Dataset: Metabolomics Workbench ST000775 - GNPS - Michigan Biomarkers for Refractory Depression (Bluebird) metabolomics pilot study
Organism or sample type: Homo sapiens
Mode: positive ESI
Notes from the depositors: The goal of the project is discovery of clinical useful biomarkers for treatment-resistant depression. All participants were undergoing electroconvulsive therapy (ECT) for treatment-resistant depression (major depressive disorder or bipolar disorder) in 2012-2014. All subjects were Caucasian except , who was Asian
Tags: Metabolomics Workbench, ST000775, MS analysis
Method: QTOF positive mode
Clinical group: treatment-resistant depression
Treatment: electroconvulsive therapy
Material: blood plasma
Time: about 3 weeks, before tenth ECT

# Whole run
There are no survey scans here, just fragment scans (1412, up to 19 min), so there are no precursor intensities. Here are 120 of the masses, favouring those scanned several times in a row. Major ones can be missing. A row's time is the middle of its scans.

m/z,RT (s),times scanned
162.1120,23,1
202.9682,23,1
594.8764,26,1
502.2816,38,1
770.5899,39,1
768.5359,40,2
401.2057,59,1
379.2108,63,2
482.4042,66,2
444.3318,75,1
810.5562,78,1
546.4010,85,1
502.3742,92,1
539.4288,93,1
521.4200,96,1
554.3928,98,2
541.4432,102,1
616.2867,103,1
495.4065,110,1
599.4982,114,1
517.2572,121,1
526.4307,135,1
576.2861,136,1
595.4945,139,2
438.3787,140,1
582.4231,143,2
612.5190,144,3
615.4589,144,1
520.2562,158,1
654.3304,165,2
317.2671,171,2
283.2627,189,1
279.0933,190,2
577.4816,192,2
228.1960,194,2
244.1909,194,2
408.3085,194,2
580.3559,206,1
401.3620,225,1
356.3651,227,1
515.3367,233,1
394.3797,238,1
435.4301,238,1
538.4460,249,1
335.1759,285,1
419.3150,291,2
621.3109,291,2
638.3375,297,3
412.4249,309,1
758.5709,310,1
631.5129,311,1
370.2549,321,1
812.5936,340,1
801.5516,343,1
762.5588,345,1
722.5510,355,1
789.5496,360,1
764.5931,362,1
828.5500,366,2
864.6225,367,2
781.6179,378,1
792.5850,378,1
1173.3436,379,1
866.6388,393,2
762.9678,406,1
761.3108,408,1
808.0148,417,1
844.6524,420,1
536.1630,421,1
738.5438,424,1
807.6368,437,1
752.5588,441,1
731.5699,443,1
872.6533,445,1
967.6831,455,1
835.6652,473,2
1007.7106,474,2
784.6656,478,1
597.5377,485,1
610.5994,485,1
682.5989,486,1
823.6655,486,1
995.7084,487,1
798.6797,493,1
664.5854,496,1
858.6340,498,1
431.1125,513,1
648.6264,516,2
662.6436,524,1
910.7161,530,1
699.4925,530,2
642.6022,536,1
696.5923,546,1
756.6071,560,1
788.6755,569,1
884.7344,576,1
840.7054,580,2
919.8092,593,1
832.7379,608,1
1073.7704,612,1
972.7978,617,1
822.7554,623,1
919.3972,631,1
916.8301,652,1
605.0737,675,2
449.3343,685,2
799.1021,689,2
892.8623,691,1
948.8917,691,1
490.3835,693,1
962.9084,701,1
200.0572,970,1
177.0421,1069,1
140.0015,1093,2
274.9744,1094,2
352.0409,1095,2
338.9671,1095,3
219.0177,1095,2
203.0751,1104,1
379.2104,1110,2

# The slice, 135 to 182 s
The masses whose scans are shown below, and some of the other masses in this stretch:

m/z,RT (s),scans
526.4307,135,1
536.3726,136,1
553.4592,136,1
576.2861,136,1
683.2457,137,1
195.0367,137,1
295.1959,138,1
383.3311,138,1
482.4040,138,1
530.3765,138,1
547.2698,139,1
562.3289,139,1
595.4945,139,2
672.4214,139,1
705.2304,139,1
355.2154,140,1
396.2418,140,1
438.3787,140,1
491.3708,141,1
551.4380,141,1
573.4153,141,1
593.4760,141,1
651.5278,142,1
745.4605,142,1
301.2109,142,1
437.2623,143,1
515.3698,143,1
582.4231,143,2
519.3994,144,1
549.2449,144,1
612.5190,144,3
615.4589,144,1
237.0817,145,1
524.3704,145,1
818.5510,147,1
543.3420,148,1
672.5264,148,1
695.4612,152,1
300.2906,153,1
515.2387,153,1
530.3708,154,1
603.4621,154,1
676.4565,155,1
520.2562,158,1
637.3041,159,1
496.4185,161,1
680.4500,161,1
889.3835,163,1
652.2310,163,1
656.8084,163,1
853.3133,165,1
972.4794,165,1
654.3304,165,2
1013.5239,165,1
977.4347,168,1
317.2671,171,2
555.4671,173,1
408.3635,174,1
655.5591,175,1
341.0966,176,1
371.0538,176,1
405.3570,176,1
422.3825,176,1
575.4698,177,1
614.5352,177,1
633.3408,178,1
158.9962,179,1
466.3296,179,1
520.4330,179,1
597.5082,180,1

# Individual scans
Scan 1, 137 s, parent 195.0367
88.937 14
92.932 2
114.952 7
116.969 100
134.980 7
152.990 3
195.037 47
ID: Likely inorganic or metal-containing ion. Estimated probability 0.80.

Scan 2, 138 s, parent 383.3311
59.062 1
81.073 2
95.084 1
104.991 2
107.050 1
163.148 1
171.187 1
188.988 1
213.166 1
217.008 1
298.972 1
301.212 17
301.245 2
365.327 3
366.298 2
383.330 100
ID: Tentative composition C27H43O+. This spectrum alone may not be enough to confirm it.

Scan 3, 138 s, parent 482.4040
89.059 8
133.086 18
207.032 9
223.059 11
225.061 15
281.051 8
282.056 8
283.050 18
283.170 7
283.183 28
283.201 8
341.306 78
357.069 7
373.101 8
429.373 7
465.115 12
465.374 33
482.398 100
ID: Fragments with one fitting formula: 89.059 C4H9O2+.

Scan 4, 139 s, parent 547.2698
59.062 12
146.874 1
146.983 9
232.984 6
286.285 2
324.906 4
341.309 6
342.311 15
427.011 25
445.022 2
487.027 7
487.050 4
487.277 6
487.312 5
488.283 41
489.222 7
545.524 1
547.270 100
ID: Tentative composition C25H45N2O7P2+. This ion alone may not settle the call.

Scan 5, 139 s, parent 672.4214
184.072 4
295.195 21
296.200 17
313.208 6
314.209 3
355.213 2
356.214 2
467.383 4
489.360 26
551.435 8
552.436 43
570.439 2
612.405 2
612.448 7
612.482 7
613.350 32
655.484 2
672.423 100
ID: Losses from the precursor: C3H9N to 613.350. Tentatively the lipid PC 25:1;O (C33H64NO9P, [M+Na]+). Estimated probability 0.65.

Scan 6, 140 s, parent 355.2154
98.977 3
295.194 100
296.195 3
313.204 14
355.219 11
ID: Losses from the precursor: C2H2O to 313.204, C2H4O2 to 295.194.

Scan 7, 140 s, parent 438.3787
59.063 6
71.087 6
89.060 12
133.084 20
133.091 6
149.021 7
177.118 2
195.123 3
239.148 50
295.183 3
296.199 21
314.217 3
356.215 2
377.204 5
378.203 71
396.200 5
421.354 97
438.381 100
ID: C23H52NO6+; most likely C23H48O6 as [M+NH4]+. No structure assigned. Estimated probability 0.97. Class: Organooxygen compounds.
Chance of each structure for C23H48O6 [M+NH4]+: 2-[2-[2-[2-(2-tridecoxyethoxy)ethoxy]ethoxy]ethoxy]ethanol, CCCCCCCCCCCCCOCCOCCOCCOCCOCCO 0.40; not listed 0.60

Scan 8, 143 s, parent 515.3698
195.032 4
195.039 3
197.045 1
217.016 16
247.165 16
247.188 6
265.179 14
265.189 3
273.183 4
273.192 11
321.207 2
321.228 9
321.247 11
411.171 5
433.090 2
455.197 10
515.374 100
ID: Tentative composition C30H52NaO5+. A better scan would help confirm this.

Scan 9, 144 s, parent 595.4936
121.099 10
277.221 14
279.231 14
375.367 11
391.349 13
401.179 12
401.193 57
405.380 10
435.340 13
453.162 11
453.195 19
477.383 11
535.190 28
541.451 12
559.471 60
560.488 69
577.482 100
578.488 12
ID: Tentative composition C36H67O6+.

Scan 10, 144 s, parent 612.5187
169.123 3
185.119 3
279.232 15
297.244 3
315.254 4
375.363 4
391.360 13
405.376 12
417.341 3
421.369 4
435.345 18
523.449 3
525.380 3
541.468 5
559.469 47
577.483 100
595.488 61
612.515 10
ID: Losses from the precursor: H2O + NH3 to 577.483. C36H70NO6+; most likely C36H66O6 as [M+NH4]+. No structure assigned. Estimated probability 0.86.

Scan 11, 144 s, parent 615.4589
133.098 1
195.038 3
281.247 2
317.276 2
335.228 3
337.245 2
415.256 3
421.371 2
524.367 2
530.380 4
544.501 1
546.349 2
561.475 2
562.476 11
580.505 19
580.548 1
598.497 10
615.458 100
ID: Tentative composition C36H64NaO6+. This ion alone may not settle the call.

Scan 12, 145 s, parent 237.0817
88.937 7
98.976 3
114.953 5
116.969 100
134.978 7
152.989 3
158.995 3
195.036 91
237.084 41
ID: Likely inorganic or metal-containing ion. Estimated probability 0.93.

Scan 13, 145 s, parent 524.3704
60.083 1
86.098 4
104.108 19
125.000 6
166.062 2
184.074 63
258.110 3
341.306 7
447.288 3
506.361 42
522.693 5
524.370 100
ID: Fragments are those of a lysophosphatidylcholine. Mass fits LPC 18:0, C26H54NO7P, as [M+H]+.

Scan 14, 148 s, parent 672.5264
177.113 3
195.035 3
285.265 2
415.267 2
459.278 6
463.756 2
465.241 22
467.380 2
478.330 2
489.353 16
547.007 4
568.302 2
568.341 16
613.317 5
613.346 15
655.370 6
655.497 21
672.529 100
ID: Tentative composition C34H74NO11+. This spectrum alone may not be enough to confirm it.

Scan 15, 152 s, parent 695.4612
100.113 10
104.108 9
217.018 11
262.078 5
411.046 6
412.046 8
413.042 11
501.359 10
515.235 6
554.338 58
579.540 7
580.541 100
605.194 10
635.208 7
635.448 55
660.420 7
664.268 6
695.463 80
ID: Fragments with one fitting formula: 104.108 C5H14NO+, 100.113 C6H14N+.

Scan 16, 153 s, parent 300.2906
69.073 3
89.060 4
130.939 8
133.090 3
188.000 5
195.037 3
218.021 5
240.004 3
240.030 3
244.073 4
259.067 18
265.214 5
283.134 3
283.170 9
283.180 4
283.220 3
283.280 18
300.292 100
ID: Tentative composition C18H38NO2+.

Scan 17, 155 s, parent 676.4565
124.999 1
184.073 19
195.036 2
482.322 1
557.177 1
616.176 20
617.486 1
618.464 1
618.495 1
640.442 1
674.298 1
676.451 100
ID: Tentative composition C35H67NO9P+.

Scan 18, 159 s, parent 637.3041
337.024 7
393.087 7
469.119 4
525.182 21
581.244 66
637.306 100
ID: Losses from the precursor: C4H8 to 581.244. Tentative composition C33H51O8P2+. This ion alone may not settle the call. Estimated probability 0.76.

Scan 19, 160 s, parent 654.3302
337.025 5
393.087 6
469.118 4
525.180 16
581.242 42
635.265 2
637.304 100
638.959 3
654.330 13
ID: Losses from the precursor: NH3 to 637.304. [M+NH4]+ of C33H50O8P2; best candidate, uncertain: CC(C)(C)c1ccc(OP2(=O)OCC3(CO2)COP(=O)(Oc2ccc(C(C)(C)C)cc2C(C)(C)C)OC3)c(C(C)(C)C)c1. Estimated probability 0.63.
Chance of each structure for C33H50O8P2 [M+NH4]+: CC(C)(C)c1ccc(OP2(=O)OCC3(CO2)COP(=O)(Oc2ccc(C(C)(C)C)cc2C(C)(C)C)OC3)c(C(C)(C)C)c1 0.63; not listed 0.37

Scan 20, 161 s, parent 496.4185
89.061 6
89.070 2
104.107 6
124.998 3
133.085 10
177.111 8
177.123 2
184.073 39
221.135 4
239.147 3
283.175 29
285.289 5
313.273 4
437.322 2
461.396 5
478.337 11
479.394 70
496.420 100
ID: Losses from the precursor: NH3 to 479.394. Fragments with one fitting formula: 104.107 C5H14NO+, 89.061 C4H9O2+.

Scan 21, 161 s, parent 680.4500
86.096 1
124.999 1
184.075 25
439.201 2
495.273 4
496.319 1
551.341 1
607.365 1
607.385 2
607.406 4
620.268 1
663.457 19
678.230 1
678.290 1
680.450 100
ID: Composition C34H67NO10P+; not identified further. Estimated probability 0.94. Class: Glycerophospholipids.

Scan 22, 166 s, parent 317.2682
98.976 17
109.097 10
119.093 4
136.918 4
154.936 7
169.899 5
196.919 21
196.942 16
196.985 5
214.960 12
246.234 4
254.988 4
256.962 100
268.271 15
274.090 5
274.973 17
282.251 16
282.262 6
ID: Tentative composition C18H37O4+. A better scan would help confirm this. Much of the strong signal is not assigned to this ion.

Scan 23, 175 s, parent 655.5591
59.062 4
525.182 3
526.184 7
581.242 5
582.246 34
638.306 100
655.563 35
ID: Tentative composition C38H75N2O6+. This ion alone may not settle the call. Much of the strong signal is not assigned to this ion.

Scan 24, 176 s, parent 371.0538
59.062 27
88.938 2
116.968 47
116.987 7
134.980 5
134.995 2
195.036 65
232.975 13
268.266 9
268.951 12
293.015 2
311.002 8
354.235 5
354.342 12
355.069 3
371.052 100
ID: Likely metal adduct ion. A better scan would help confirm this. Estimated probability 0.75.

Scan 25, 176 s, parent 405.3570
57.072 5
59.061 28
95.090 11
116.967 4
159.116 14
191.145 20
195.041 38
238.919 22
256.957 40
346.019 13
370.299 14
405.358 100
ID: Tentative composition C23H49O5+. This ion alone may not settle the call.

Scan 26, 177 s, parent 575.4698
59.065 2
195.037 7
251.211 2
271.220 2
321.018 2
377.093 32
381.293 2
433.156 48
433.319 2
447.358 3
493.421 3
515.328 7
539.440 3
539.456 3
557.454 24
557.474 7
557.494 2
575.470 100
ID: Tentative composition C36H63O5+. A better scan would help confirm this.

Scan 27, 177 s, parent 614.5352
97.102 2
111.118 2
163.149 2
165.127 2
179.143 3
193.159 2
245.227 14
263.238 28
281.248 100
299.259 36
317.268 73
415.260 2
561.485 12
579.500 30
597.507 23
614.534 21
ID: C36H72NO6+; most likely C36H68O6 as [M+NH4]+. No structure assigned. Estimated probability 0.91.

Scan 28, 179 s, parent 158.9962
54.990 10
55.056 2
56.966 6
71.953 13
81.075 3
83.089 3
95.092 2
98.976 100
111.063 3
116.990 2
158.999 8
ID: Likely inorganic or metal-containing ion. Estimated probability 0.80.

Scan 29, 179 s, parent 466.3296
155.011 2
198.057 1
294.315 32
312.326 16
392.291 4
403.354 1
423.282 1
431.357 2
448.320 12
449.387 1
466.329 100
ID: C23H49NO6P+; most likely C23H48NO6P as [M+H]+. No structure assigned. Estimated probability 0.98. Class: Glycerophospholipids.

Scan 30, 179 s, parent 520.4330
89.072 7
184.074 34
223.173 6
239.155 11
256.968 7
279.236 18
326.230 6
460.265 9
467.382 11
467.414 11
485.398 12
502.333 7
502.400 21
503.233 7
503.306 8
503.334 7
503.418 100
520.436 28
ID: Losses from the precursor: H2O + NH3 to 485.398. Fragments with one fitting formula: 89.072 C3H9N2O+.

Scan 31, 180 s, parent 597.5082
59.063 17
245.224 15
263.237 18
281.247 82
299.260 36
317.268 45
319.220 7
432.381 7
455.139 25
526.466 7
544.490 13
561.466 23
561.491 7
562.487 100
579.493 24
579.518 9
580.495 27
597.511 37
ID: Elutes with scan 27, and the two masses fit one molecule, C36H68O6, as [M+NH4]+ there and [M+H]+ here. So this ion is probably C36H69O6+.

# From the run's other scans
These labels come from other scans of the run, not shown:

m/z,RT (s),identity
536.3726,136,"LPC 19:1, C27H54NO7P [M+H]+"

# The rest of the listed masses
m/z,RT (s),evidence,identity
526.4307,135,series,"likely an ethoxylated polymer, one of a series 44.026 Da apart in neutral mass"
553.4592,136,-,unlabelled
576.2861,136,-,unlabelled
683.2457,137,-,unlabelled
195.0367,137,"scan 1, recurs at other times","probably an inorganic or metal-containing ion (perhaps background, or a peak's tail)"
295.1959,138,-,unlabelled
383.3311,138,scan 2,tentatively C27H43O+
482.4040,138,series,"likely an ethoxylated polymer, one of a series 44.026 Da apart in neutral mass"
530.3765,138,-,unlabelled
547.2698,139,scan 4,tentatively C25H45N2O7P2+
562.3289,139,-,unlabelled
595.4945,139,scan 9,tentatively C36H67O6+
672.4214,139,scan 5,"tentatively PC 25:1;O, C33H64NO9P [M+Na]+"
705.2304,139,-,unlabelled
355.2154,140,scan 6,unlabelled
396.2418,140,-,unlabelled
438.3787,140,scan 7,"probably C23H48O6 [M+NH4]+, in a PEG-type series, so probably a contaminant"
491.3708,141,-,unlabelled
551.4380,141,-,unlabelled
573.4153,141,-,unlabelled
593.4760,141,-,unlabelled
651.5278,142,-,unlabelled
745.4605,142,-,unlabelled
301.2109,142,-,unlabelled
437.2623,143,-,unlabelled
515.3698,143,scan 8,tentatively C30H52NaO5+
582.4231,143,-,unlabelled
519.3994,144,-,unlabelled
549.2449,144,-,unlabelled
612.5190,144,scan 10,probably C36H66O6 [M+NH4]+
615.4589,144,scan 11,tentatively C36H64NaO6+
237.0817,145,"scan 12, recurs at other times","probably an inorganic or metal-containing ion (perhaps background, or a peak's tail)"
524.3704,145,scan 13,"LPC 18:0, C26H54NO7P [M+H]+"
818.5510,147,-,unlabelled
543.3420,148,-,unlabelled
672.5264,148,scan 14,tentatively C34H74NO11+
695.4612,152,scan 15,unlabelled
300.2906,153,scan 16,tentatively C18H38NO2+
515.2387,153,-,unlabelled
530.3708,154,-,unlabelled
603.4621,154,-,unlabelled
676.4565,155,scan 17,tentatively C35H67NO9P+
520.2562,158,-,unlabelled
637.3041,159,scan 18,tentatively C33H51O8P2+
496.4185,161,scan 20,unlabelled
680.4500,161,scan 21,C34H67NO10P+
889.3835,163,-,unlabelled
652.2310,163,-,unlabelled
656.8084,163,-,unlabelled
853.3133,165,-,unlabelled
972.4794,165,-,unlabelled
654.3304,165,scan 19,"tentatively CC(C)(C)c1ccc(OP2(=O)OCC3(CO2)COP(=O)(Oc2ccc(C(C)(C)C)cc2C(C)(C)C)OC3)c(C(C)(C)C)c1, C33H50O8P2 [M+NH4]+, usually a lab contaminant"
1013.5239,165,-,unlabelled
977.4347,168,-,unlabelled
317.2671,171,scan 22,tentatively C18H37O4+ (the spectrum may be mixed)
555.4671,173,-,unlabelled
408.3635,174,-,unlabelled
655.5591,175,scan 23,tentatively C38H75N2O6+ (the spectrum may be mixed)
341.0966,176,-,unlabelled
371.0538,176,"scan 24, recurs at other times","probably a metal adduct ion (perhaps background, or a peak's tail)"
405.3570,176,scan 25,tentatively C23H49O5+
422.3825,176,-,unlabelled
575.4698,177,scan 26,tentatively C36H63O5+
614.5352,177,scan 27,probably C36H68O6 [M+NH4]+
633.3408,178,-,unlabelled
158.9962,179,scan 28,probably an inorganic or metal-containing ion
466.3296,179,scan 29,probably C23H48NO6P [M+H]+
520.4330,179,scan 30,unlabelled
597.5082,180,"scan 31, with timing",probably [M+H]+ of the molecule that gives 614.5352 (C36H68O6)

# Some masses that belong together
- At 177 s, 2 masses probably come from one molecule, C36H68O6: 614.5352 [M+NH4]+ and 597.5082 [M+H]+.